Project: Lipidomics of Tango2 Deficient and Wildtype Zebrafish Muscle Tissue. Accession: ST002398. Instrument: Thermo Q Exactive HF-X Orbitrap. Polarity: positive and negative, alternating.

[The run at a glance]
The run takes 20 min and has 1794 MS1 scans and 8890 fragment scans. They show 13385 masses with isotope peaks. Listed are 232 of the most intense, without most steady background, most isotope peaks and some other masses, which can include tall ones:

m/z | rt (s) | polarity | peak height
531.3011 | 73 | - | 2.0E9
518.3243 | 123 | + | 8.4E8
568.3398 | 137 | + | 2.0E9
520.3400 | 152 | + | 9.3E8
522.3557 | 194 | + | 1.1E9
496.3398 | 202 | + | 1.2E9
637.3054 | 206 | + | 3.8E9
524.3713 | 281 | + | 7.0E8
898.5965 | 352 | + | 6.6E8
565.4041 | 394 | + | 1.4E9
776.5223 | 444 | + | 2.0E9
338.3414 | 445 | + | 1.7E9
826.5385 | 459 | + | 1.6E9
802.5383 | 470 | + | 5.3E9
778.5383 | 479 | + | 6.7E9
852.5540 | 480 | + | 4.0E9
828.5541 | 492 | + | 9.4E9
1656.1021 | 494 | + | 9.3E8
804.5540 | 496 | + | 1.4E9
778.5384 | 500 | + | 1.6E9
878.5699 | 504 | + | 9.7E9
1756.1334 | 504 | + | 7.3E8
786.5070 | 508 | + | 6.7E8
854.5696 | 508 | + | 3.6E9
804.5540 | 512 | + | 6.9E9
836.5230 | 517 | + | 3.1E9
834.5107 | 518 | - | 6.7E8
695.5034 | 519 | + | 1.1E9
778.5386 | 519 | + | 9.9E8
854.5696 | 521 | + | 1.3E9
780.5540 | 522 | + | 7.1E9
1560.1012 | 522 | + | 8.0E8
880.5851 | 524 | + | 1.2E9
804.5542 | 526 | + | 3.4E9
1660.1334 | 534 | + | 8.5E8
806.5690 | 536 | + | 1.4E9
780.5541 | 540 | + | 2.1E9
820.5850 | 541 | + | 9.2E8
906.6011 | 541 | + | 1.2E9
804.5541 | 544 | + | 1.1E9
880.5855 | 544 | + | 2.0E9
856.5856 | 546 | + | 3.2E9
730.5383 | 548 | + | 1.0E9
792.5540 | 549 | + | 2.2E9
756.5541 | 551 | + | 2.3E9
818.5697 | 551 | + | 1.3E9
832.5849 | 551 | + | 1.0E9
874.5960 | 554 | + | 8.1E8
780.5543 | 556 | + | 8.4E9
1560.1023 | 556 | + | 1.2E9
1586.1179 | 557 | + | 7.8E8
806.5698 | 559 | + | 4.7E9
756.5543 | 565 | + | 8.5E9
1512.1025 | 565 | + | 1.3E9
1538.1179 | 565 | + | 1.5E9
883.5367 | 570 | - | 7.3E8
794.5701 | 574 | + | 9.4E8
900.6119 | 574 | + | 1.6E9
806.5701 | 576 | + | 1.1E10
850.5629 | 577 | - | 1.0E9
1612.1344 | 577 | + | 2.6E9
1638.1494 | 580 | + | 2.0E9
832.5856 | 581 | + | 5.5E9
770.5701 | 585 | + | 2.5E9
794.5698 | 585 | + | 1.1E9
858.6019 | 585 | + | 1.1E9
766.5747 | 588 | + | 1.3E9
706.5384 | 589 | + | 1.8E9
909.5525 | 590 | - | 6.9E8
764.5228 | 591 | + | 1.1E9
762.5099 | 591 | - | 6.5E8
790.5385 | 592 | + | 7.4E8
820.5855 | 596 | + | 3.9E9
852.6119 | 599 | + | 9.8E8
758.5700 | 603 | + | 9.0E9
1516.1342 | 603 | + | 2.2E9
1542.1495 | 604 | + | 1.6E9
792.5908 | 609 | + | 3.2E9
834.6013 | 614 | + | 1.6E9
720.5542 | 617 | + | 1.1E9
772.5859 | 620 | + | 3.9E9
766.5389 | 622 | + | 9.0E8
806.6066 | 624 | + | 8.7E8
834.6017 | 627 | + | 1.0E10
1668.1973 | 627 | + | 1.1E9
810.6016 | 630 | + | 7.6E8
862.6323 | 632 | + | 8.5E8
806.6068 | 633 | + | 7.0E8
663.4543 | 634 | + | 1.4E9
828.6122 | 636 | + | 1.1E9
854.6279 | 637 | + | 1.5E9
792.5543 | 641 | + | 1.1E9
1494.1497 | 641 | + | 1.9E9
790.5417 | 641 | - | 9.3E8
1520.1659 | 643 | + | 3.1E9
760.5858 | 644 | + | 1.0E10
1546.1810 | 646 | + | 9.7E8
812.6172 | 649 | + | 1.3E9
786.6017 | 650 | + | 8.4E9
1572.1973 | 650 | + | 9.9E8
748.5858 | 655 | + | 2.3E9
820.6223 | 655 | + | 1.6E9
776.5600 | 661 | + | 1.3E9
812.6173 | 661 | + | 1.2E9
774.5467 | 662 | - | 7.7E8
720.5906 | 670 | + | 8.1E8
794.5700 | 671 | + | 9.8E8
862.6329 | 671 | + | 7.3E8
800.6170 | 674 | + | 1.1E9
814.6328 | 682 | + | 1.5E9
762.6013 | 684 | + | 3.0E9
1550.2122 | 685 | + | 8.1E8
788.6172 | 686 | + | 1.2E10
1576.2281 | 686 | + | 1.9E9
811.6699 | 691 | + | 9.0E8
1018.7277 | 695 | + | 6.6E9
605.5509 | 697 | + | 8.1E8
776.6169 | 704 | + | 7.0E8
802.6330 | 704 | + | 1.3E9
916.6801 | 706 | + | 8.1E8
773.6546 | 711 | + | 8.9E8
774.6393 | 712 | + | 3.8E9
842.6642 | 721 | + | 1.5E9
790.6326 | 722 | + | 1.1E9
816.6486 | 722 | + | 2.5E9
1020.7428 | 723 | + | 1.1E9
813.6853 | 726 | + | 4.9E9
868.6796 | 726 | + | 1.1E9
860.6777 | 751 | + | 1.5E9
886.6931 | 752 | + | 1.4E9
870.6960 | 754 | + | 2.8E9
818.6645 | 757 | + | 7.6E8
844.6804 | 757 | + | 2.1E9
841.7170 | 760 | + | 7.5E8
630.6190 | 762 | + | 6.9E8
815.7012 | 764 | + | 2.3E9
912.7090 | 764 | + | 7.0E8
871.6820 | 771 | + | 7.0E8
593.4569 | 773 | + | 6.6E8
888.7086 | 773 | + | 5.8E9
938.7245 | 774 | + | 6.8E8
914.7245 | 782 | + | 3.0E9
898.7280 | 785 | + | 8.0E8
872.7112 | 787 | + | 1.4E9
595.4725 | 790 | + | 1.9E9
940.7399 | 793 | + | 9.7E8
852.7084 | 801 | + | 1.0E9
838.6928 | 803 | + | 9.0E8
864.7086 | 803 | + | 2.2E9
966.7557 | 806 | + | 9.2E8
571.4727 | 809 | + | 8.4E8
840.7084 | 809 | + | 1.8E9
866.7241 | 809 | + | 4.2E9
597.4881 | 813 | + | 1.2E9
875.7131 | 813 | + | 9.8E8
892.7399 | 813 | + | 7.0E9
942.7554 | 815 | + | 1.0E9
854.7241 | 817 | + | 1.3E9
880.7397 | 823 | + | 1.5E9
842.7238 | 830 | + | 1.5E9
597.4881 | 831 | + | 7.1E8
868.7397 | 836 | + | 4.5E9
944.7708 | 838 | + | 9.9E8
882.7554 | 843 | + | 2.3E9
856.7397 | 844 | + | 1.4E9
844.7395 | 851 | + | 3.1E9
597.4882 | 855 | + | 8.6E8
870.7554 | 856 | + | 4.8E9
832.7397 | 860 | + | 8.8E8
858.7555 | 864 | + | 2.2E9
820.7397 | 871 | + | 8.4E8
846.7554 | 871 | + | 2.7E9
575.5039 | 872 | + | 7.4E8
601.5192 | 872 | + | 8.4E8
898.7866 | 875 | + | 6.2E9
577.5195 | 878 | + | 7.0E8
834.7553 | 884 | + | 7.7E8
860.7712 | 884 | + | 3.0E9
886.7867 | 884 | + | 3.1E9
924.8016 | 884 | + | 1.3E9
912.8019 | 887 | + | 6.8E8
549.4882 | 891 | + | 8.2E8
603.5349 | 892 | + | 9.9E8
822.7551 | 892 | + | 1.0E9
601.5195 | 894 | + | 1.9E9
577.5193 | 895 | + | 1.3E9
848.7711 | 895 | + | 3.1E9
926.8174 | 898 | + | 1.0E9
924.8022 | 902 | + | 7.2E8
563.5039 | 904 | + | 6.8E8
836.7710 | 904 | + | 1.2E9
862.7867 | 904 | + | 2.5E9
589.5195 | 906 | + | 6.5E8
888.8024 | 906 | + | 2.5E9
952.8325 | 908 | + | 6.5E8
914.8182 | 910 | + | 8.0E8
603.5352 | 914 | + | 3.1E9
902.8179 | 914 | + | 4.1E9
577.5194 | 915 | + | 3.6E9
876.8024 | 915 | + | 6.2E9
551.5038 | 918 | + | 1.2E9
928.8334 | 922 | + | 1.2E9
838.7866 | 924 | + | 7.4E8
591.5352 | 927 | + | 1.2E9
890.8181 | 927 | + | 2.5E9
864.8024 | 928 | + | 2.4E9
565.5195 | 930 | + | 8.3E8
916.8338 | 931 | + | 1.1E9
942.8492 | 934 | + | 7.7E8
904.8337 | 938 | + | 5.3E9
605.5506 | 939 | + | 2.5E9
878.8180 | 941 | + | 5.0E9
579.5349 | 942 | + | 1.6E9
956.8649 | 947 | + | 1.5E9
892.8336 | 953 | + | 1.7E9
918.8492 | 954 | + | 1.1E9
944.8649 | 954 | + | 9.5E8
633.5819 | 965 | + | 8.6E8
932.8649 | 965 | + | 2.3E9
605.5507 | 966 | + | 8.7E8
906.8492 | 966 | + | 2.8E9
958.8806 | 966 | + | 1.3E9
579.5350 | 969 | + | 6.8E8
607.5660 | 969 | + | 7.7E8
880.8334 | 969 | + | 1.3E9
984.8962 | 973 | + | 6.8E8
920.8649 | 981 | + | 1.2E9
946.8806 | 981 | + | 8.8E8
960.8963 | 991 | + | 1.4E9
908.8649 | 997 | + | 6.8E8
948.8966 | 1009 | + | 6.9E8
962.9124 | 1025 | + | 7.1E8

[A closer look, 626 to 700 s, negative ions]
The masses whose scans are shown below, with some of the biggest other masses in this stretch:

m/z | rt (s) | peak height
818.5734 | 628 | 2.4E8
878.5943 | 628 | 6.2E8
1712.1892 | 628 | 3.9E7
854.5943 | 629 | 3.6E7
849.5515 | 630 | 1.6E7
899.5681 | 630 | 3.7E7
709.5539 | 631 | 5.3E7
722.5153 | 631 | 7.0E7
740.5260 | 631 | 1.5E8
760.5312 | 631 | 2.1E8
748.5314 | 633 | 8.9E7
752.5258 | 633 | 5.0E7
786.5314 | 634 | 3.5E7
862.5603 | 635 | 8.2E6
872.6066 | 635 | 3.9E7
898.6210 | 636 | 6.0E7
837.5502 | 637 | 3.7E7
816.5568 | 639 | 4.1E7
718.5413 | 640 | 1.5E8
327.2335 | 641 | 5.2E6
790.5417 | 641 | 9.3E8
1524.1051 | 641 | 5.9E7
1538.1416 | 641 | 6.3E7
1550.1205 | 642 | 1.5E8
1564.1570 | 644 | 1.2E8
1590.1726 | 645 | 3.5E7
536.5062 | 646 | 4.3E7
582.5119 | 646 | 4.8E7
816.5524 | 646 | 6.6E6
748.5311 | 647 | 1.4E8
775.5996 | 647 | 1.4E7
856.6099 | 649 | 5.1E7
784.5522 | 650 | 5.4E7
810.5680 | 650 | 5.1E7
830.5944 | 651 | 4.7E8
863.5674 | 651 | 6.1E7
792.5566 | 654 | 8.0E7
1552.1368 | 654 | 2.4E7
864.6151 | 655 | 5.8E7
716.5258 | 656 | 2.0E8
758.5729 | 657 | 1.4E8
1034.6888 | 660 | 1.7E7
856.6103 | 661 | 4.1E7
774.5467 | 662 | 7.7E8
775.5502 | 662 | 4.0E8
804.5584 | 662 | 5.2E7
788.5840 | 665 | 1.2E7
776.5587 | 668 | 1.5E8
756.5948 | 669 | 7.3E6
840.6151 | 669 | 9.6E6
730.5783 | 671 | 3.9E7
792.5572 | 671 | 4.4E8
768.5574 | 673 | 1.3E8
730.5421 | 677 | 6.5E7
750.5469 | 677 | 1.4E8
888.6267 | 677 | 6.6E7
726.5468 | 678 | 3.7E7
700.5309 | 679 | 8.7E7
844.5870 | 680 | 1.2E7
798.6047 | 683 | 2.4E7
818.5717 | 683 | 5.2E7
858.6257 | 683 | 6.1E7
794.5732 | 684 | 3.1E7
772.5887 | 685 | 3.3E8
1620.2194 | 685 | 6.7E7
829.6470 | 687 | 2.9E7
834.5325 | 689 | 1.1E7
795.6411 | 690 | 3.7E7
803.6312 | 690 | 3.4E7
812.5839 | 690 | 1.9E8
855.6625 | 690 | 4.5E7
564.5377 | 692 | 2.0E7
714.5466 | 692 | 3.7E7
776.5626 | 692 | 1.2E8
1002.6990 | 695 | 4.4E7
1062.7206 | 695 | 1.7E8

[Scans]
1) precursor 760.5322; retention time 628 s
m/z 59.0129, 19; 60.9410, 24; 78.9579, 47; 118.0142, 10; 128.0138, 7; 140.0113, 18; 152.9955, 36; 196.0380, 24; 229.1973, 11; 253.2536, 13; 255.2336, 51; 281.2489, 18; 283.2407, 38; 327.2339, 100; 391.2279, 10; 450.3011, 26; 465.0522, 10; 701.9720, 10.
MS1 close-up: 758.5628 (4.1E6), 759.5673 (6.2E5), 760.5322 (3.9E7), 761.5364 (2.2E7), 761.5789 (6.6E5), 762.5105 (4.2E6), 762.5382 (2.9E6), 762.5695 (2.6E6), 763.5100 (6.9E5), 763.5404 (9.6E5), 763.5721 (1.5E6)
Likely formula C44H76NO7P ([M-H]-, ion C44H75NO7P-). Likely class: Glycerophospholipids. A better scan would help confirm this.
Annotated peaks:
  118.0142 C3H4NO4-
  140.0113 C6H4O4-•
  196.0380 C5H11NO5P-
  229.1973 C17H25-
  255.2336 C16H31O2-
  281.2489 C18H33O2-
  327.2339 C22H31O2-
  391.2279 C19H36O6P-
  450.3011 C22H45NO6P-

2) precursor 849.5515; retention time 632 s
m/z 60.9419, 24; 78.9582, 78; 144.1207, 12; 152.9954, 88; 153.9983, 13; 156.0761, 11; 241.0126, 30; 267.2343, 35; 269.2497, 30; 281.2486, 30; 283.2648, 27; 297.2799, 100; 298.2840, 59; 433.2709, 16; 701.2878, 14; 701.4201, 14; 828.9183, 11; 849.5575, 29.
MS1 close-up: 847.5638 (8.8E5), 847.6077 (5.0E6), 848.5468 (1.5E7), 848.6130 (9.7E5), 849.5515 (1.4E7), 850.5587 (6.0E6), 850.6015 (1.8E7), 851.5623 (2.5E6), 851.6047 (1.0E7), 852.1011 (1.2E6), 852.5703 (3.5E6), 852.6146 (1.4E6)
Composition C47H79NO10P-; not identified further. The selected precursor is its M+1 isotope peak.

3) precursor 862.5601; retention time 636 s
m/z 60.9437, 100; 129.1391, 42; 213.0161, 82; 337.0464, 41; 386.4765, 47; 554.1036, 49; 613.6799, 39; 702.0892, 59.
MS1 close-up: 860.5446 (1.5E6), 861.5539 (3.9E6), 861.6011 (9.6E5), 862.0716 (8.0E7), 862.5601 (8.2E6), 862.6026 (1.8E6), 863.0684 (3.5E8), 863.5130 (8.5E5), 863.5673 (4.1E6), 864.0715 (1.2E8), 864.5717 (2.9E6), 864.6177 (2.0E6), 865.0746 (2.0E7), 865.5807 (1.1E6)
Composition C48H81NO10P-; not identified further. This ion alone may not settle the call. Much of the strong signal is not assigned to this ion. The spectrum may be mixed.

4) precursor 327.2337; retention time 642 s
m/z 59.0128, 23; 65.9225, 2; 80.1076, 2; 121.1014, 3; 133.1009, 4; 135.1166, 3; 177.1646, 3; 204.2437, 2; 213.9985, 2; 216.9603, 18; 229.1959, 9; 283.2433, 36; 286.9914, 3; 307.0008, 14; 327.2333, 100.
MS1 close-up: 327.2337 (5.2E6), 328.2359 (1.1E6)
Likely the lipid FA 22:6 (C22H32O2, [M-H]-).

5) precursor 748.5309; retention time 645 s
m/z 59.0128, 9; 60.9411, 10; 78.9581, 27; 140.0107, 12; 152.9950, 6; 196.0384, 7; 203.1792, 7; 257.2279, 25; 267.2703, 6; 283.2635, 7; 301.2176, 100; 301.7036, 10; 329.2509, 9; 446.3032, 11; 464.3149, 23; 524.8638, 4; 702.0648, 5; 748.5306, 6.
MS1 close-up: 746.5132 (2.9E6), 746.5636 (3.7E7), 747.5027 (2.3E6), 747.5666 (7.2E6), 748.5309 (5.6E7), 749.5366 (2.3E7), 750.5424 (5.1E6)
Likely formula C43H76NO7P ([M-H]-, ion C43H75NO7P-). Likely class: Glycerophospholipids. A better scan would help confirm this.
Annotated peaks:
  196.0384 C5H11NO5P-
  257.2279 C19H29-
  267.2703 C18H35O-
  301.2176 C20H29O2-
  329.2509 C22H33O2-
  464.3149 C23H47NO6P-
  748.5306 C43H75NO7P- precursor

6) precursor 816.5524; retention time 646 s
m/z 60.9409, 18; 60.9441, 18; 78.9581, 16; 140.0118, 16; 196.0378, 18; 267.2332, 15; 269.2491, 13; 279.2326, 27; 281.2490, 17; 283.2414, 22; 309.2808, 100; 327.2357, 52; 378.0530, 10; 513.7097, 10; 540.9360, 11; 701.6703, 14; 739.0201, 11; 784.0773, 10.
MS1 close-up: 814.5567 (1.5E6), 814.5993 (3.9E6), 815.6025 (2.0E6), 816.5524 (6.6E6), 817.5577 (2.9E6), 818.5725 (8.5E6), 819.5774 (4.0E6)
[M-H]- of PE 20:1_22:6, C47H80NO8P (rule-based lipid annotation).
Annotated peaks:
  140.0118 C2H7NO4P-
  196.0378 C9H8O5-•
  267.2332 C17H31O2-
  269.2491 C17H33O2-
  281.2490 C18H33O2-
  309.2808 C20H37O2-
  327.2357 C22H31O2-
  378.0530 C17H15O8P-•

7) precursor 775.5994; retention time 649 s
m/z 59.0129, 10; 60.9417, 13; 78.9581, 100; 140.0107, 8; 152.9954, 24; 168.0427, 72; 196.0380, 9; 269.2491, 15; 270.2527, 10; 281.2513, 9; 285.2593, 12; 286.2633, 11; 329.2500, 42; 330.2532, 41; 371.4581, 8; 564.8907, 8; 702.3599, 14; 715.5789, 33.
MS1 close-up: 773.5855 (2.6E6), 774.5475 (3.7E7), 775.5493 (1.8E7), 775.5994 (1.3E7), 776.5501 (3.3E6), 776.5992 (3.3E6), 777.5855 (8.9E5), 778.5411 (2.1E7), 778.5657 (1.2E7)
Composition C42H84N2O8P-; not identified further. Likely class: Sphingolipids. A better scan would help confirm this. The spectrum may be mixed.
Annotated peaks:
  168.0427 C8H8O4-•
  196.0380 C5H11NO5P-
  269.2491 C17H33O2-
  285.2593 C21H33-
  329.2500 C22H33O2-
  715.5789 C40H80N2O6P- (C2H4O2 lost)

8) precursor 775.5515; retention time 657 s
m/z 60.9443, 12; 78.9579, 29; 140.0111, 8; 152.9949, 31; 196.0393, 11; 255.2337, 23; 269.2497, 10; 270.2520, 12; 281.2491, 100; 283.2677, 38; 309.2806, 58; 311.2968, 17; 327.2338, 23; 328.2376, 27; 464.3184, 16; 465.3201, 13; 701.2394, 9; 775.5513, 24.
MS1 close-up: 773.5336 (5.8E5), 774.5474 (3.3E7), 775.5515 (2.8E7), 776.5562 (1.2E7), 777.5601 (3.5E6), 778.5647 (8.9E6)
Likely formula C42H81O10P ([M-H]-, ion C42H80O10P-). Likely class: Glycerophospholipids. A better scan would help confirm this.
Annotated peaks:
  196.0393 C9H8O5-•
  255.2337 C16H31O2-
  269.2497 C17H33O2-
  281.2491 C18H33O2-
  309.2806 C20H37O2-
  311.2968 C20H39O2-
  327.2338 C22H31O2-
  464.3184 C27H44O6-•
  775.5513 C42H80O10P- precursor

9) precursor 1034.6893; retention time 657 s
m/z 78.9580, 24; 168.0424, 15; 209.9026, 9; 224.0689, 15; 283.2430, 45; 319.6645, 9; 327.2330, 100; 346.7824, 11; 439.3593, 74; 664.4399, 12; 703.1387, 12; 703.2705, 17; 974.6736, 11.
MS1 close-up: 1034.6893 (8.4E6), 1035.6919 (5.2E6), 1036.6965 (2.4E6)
Precursor loses C2H4O2 to 974.6736. Low-mass fragments fit 168.0424 C6H6N3O3-. No formula scored well. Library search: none.

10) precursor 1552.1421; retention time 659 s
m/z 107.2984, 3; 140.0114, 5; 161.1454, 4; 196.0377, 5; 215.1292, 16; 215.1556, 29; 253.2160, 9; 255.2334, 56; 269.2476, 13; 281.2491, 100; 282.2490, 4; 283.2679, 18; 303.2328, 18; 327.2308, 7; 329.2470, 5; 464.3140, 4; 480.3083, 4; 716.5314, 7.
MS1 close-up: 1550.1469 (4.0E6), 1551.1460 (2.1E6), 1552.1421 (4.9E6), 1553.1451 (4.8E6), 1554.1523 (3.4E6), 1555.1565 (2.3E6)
Tentative composition C85H165O19P2-.
Annotated peaks:
  215.1292 C11H19O4-
  255.2334 C16H31O2-
  281.2491 C18H33O2-
  327.2308 C15H36O5P-

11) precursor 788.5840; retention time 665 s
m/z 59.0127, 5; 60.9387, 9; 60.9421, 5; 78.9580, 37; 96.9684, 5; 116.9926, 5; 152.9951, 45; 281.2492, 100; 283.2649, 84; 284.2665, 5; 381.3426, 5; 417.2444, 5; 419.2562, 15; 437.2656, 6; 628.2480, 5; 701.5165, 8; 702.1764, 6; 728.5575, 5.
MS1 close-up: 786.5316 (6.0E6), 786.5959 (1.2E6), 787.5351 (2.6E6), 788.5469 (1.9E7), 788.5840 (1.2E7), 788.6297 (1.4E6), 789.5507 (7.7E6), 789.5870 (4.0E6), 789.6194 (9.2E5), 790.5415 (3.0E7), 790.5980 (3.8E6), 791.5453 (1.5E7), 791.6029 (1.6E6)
Likely formula C43H84NO9P ([M-H]-, ion C43H83NO9P-). Likely class: Glycerophospholipids. The spectrum may be mixed.
Annotated peaks:
  281.2492 C18H33O2-
  283.2649 C18H35O2-
  701.5165 C39H74O8P- (C4H9NO lost)

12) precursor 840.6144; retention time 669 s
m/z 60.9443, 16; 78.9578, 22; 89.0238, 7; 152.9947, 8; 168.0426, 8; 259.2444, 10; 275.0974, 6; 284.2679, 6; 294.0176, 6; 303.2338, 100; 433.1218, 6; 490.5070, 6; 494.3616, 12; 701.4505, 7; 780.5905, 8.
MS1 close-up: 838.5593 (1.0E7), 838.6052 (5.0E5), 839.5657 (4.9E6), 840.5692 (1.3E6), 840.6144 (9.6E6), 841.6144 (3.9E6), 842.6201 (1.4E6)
Tentative composition C47H87NO9P-.
Annotated peaks:
  259.2444 C19H31-
  294.0176 C12H9NO6P-
  303.2338 C20H31O2-
  494.3616 C29H50O6-•

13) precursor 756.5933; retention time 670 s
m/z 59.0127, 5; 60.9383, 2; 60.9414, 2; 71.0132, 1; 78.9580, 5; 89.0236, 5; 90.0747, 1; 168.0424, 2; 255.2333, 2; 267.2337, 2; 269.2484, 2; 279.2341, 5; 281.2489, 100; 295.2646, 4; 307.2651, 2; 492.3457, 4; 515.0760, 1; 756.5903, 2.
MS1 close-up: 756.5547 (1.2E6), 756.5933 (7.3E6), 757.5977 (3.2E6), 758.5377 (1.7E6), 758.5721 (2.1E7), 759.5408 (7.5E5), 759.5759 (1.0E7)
Tentative composition C43H83NO7P-. This ion alone may not settle the call.
Annotated peaks:
  279.2341 C18H31O2-
  281.2489 C18H33O2-
  756.5903 C43H83NO7P- precursor

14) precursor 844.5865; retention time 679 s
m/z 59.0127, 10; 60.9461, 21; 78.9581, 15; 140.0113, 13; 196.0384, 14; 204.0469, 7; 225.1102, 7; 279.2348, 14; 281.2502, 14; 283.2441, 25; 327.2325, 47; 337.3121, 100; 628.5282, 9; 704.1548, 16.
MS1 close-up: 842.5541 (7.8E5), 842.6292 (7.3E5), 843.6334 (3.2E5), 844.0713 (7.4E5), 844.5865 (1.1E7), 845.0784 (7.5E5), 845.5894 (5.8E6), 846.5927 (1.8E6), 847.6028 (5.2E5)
Level 3: PE 22:1_22:6 | C49H84NO8P | [M-H]-.
Annotated peaks:
  140.0113 C6H4O4-•
  196.0384 C5H11NO5P-
  279.2348 C18H31O2-
  281.2502 C18H33O2-
  283.2441 C21H31-
  327.2325 C15H36O5P-
  337.3121 C22H41O2-

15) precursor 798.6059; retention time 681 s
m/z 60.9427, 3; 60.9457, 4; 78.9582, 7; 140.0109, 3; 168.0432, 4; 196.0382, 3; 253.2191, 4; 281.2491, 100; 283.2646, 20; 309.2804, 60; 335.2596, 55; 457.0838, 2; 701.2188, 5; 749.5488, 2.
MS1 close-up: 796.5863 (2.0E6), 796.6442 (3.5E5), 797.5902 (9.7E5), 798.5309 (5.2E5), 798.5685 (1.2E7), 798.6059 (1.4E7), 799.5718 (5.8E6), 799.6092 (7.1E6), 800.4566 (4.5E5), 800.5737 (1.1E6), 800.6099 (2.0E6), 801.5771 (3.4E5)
phosphatidylethanolamine; PE 20:1_20:1; C45H86NO8P; [M-H]-. Double-bond positions are not determined.
Annotated peaks:
  168.0432 C4H11NO4P-
  281.2491 C18H33O2-
  283.2646 C18H35O2-
  309.2804 C20H37O2-
  335.2596 C21H35O3-

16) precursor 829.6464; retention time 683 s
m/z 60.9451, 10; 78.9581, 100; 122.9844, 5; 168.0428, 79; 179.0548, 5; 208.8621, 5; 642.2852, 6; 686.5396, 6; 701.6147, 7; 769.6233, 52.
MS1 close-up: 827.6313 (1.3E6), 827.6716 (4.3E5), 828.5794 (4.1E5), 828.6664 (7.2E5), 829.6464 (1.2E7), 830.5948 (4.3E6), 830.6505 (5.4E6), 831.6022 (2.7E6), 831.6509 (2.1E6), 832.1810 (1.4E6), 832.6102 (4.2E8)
SM 40:2;O2, C45H89N2O6P, [M+HCOO]-; sphingomyelin by its class-specific fragments. Only the total of carbons and double bonds is known.
Annotated peaks:
  168.0428 C8H8O4-•
  769.6233 C44H86N2O6P- (C2H4O2 lost)

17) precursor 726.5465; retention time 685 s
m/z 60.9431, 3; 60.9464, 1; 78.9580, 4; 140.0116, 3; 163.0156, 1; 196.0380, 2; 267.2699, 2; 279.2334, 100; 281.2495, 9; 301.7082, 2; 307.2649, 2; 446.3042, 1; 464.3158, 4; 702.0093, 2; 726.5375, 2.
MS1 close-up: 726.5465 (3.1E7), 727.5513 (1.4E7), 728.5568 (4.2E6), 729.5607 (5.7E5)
Likely formula C41H78NO7P ([M-H]-, ion C41H77NO7P-). Likely class: Glycerophospholipids.
Annotated peaks:
  279.2334 C18H31O2-
  281.2495 C18H33O2-
  464.3158 C23H47NO6P-

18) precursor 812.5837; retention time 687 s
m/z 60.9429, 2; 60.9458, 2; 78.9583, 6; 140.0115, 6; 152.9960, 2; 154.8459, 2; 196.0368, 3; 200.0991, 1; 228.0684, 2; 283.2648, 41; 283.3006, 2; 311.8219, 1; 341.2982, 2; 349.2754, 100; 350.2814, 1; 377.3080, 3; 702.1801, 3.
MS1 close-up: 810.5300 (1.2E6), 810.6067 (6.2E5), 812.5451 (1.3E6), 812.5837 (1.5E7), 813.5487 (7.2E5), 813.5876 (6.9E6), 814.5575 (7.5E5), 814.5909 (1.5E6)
Likely formula C45H84NO9P ([M-H]-, ion C45H83NO9P-).
Annotated peaks:
  140.0115 C2H7NO4P-
  283.2648 C18H35O2-
  349.2754 C22H37O3-
Candidates for C45H84NO9P [M-H]-, with the chance of each:
  CCCCCCCCCCCCCCCCCC(=O)OCC(COP(=O)(O)OCCN)OC(=O)CCCCCCCCCCc1oc(CCCCC)c(C)c1C (in silico): 0.16
  something else: 0.84

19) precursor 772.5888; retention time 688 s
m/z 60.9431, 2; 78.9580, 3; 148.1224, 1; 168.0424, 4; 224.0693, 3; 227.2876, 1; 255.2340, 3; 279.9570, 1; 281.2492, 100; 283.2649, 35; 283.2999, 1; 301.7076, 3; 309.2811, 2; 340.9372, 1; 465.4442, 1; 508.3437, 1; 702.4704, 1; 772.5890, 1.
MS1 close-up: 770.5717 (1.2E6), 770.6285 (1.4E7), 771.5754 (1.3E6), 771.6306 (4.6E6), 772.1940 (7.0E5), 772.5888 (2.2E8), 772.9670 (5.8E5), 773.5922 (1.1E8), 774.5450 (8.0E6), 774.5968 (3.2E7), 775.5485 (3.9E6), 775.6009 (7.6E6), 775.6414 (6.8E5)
Likely formula C43H84NO8P ([M-H]-, ion C43H83NO8P-). Likely class: Glycerophospholipids.
Annotated peaks:
  281.2492 C18H33O2-
  283.2649 C18H35O2-
  772.5890 C43H83NO8P- precursor
Candidates for C43H84NO8P [M-H]-, with the chance of each:
  PE-NMe2(18:1(11Z)/18:0), CCCCCCC=CCCCCCCCCCC(=O)OCC(COP(=O)(O)OCCN(C)C)OC(=O)CCCCCCCCCCCCCCCCC: 0.07
  CCCCCCCCC=CCCCCCCCC(=O)OC(COC(=O)CCCCCCCCCCCCCCCCC)COP(=O)([O-])OC[N+](C)(C)C: 0.04
  something else: 0.89

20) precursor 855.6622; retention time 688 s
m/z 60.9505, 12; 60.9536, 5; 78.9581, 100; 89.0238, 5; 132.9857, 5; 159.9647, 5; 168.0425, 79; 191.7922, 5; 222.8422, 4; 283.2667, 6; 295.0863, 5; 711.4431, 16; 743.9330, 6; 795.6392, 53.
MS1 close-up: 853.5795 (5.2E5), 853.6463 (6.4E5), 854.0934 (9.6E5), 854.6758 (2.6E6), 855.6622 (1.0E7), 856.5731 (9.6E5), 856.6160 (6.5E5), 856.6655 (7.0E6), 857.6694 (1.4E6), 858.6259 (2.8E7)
Fragments are those of a sphingomyelin. Mass fits SM 42:3;O2, C47H91N2O6P, as [M+HCOO]-.
Annotated peaks:
  283.2667 C18H35O2-
  295.0863 C13H16N2O4P-
  795.6392 C46H88N2O6P- (C2H4O2 lost)

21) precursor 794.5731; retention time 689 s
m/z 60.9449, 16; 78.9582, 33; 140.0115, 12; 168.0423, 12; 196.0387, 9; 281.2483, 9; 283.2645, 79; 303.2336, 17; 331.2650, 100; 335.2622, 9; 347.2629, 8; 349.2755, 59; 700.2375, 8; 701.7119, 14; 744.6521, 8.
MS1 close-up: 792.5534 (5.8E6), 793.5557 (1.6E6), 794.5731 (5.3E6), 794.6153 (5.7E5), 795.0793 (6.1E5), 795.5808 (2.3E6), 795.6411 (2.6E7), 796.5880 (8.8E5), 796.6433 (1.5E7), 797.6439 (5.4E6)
Appears at about the same time as scan 19, and the two masses fit one molecule, C43H84NO8P, as [M-H]- there and [M+Na-2H]- here. Going by this scan only: Lipid: PE 18:0_22:4 (C45H82NO8P, [M-H]-).
Annotated peaks:
  140.0115 C6H4O4-•
  196.0387 C5H11NO5P-
  283.2645 C18H35O2-
  303.2336 C20H31O2-
  331.2650 C22H35O2-
  335.2622 C21H35O3-
  349.2755 C22H37O3-

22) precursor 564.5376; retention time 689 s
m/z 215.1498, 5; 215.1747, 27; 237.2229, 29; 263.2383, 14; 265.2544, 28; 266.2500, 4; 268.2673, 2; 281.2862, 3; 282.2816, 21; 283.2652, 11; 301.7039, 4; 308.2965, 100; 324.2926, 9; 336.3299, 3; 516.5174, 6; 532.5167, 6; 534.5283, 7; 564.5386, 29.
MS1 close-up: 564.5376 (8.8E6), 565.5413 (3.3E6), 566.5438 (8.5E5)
Cer 36:1;O2, C36H71NO3, [M-H]- (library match). Compound class: ceramide.
Annotated peaks:
  237.2229 C16H29O-
  263.2383 C18H31O-
  265.2544 C18H33O-
  282.2816 C18H36NO-
  283.2652 C18H35O2-
  308.2965 C20H38NO-
  324.2926 C20H38NO2-
  534.5283 C35H68NO2- (CH2O lost)
  564.5386 C36H70NO3- precursor

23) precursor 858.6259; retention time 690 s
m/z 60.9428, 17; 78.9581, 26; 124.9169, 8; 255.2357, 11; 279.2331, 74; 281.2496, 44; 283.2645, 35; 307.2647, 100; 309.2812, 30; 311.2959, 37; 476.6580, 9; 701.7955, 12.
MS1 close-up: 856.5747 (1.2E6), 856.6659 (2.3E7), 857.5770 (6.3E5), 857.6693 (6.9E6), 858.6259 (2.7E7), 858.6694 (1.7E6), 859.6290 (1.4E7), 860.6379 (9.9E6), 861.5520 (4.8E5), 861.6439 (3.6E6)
[M+HCOO]- of PC 38:2, C46H88NO8P.
Annotated peaks:
  279.2331 C18H31O2-
  281.2496 C18H33O2-
  283.2645 C18H35O2-
  307.2647 C20H35O2-
  309.2812 C20H37O2-
  311.2959 C20H39O2-

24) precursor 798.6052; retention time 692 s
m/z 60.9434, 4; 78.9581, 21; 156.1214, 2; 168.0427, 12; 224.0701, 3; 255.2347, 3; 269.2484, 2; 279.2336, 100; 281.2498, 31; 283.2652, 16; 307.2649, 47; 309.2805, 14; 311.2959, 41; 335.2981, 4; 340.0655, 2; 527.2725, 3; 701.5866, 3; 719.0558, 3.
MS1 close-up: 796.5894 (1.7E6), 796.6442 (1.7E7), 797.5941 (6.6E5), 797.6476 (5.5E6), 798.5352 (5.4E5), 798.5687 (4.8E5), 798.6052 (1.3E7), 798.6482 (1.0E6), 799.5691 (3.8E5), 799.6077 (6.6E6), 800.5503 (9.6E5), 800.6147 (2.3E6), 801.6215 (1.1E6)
Likely formula C45H86NO8P ([M-H]-, ion C45H85NO8P-). Likely class: Glycerophospholipids.
Annotated peaks:
  168.0427 C8H8O4-•
  279.2336 C18H31O2-
  281.2498 C18H33O2-
  283.2652 C18H35O2-
  307.2649 C20H35O2-
  309.2805 C20H37O2-
  311.2959 C20H39O2-
Candidates for C45H86NO8P [M-H]-, with the chance of each:
  CCCCCC=CCC=CCCCCCCCCCC(=O)OC(COC(=O)CCCCCCCCCCCCCCCCC)COP(=O)(O)OCCN(C)C: 0.18
  CCCCCC=CCC=CCCCCCCCCCC(=O)OCC(COP(=O)(O)OCCN(C)C)OC(=O)CCCCCCCCCCCCCCCCC: 0.11
  something else: 0.71

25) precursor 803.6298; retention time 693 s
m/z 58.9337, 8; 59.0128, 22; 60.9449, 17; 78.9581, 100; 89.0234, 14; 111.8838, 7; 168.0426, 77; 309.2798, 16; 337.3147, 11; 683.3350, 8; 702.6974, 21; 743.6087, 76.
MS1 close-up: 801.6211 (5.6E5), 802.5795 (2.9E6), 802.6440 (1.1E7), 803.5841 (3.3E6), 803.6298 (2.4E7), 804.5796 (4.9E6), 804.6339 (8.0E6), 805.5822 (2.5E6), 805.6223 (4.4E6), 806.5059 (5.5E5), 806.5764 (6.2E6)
Lipid: SM 38:1;O2 (C43H87N2O6P, [M+HCOO]-).
Annotated peaks:
  168.0426 C8H8O4-•
  743.6087 C42H84N2O6P- (C2H4O2 lost)

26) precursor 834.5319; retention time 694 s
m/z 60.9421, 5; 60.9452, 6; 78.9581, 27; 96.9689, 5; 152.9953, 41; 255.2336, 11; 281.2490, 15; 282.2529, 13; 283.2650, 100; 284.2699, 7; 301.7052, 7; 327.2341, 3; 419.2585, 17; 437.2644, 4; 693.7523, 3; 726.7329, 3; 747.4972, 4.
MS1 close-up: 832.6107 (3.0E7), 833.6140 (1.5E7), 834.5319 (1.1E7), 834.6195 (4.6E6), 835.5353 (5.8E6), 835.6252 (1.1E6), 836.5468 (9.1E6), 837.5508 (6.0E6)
[M-H]- of PS 40:6, C46H78NO10P. A better scan would help confirm this.
Annotated peaks:
  255.2336 C16H31O2-
  281.2490 C18H33O2-
  283.2650 C18H35O2-
  419.2585 C21H40O6P-

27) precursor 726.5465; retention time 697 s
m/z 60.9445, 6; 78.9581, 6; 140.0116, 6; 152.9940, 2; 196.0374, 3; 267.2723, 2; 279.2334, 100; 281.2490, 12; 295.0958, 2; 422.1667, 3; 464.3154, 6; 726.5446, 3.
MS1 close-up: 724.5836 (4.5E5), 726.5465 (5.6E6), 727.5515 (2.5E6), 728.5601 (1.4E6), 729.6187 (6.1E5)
Likely formula C41H78NO7P ([M-H]-, ion C41H77NO7P-). Likely class: Glycerophospholipids.
Annotated peaks:
  140.0116 C2H7NO4P-
  279.2334 C18H31O2-
  281.2490 C18H33O2-
  464.3154 C23H47NO6P-
  726.5446 C41H77NO7P- precursor

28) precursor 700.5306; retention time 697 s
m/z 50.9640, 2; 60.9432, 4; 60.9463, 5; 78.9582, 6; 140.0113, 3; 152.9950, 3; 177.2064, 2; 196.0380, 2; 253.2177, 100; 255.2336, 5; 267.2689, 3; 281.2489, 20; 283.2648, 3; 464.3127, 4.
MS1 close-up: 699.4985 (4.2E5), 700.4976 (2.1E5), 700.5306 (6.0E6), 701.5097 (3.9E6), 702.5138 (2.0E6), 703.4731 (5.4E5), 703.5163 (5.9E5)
Likely formula C39H76NO7P ([M-H]-, ion C39H75NO7P-). Likely class: Glycerophospholipids.
Annotated peaks:
  253.2177 C16H29O2-
  255.2336 C16H31O2-
  281.2489 C18H33O2-

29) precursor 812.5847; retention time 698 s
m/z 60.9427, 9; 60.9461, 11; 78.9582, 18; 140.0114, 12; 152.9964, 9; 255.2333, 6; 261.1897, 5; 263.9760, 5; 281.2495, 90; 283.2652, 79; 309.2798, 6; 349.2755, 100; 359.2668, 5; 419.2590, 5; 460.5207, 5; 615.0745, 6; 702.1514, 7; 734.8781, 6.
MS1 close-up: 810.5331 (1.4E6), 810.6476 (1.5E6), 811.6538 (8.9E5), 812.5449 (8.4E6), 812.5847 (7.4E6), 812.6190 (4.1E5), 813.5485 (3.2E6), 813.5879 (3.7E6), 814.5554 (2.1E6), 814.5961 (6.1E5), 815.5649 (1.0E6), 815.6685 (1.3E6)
Tentative composition C45H83NO9P-. The spectrum may be mixed.
Annotated peaks:
  140.0114 C6H4O4-•
  152.9964 C3H6O5P-
  255.2333 C16H31O2-
  281.2495 C18H33O2-
  283.2652 C18H35O2-
  349.2755 C22H37O3-
  419.2590 C21H40O6P-

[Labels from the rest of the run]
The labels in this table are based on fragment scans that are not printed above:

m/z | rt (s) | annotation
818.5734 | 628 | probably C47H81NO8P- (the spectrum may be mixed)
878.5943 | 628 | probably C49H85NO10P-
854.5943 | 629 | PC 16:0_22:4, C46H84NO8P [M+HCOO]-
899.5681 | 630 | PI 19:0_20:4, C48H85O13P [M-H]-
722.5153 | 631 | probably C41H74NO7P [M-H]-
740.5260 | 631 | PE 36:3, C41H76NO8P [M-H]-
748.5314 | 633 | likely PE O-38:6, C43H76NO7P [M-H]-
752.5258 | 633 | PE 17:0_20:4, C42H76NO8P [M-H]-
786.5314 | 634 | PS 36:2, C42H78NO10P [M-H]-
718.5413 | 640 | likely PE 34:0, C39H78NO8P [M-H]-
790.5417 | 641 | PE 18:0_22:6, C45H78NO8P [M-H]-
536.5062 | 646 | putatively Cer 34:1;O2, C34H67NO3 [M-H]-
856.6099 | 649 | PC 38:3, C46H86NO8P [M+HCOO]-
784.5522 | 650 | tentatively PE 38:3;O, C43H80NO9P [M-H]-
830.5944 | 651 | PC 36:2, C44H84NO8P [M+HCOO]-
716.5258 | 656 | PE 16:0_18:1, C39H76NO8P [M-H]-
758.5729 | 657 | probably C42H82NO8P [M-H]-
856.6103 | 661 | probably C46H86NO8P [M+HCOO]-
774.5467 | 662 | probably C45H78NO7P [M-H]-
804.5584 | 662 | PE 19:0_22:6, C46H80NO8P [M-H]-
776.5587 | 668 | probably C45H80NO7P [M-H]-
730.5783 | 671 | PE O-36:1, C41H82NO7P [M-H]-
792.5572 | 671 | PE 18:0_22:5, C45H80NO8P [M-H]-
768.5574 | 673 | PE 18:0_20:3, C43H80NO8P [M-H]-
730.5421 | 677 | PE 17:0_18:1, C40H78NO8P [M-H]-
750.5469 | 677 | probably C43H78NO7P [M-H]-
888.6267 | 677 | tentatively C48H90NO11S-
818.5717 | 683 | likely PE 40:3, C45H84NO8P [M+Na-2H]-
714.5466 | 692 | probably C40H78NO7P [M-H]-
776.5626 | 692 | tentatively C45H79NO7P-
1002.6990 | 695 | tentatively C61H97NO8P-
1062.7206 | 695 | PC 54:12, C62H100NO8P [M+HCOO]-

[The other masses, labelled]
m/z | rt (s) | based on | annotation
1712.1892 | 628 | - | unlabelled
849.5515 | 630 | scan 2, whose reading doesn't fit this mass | unlabelled
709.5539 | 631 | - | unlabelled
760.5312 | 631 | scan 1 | probably C44H76NO7P [M-H]-
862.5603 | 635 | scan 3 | probably C48H81NO10P- (the spectrum may be mixed)
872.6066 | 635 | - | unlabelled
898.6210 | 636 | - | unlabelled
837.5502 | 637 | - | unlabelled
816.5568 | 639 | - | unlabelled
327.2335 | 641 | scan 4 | likely FA 22:6, C22H32O2 [M-H]-
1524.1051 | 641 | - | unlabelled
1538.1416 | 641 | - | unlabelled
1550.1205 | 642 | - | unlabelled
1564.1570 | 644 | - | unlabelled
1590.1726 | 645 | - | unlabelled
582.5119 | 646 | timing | probably [M+HCOO]- of the molecule that gives 536.5062 (putatively Cer 34:1;O2)
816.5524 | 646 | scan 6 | PE 20:1_22:6, C47H80NO8P [M-H]-
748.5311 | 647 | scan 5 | probably C43H76NO7P [M-H]-
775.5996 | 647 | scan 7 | probably C42H84N2O8P- (the spectrum may be mixed)
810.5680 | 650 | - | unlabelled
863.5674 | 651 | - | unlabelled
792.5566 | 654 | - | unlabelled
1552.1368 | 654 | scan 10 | tentatively C85H165O19P2-
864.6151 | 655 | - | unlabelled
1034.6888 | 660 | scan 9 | unlabelled
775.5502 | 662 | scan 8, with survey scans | probably an isotope peak of 774.5467, and not the ion that its scan alone suggests
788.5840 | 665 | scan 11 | probably C43H84NO9P [M-H]- (the spectrum may be mixed)
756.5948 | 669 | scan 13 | tentatively C43H83NO7P-
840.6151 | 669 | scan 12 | tentatively C47H87NO9P-
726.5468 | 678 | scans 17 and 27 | probably C41H78NO7P [M-H]-
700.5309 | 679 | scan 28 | probably C39H76NO7P [M-H]-
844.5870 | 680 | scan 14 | PE 22:1_22:6, C49H84NO8P [M-H]-
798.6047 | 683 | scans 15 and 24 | PE 20:1_20:1, C45H86NO8P [M-H]-
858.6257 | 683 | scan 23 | PC 38:2, C46H88NO8P [M+HCOO]-
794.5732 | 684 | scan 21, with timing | PE 18:0_22:4, C45H82NO8P [M-H]-, though it may just be [M+Na-2H]- of the molecule that gives 772.5887 (C43H84NO8P)
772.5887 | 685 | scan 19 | probably C43H84NO8P [M-H]-
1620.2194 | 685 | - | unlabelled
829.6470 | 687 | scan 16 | SM 40:2;O2, C45H89N2O6P [M+HCOO]-
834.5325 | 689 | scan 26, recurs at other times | likely PS 40:6, C46H78NO10P [M-H]- (perhaps background, or a peak's tail)
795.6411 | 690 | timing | probably an in-source fragment of the molecule that gives 855.6625 (SM 42:3;O2)
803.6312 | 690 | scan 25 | SM 38:1;O2, C43H87N2O6P [M+HCOO]-
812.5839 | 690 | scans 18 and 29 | probably C45H84NO9P [M-H]-
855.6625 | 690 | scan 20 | SM 42:3;O2, C47H91N2O6P [M+HCOO]-
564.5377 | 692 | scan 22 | putatively Cer 36:1;O2, C36H71NO3 [M-H]-

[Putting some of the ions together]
- At 646 s, 2 masses probably come from one molecule, putatively Cer 34:1;O2 (C34H67NO3): 536.5062 [M-H]- and 582.5119 [M+HCOO]-.
- At 690 s, 2 masses probably come from one molecule, SM 42:3;O2 (C47H91N2O6P): 855.6625 [M+HCOO]- and 795.6411 fragment.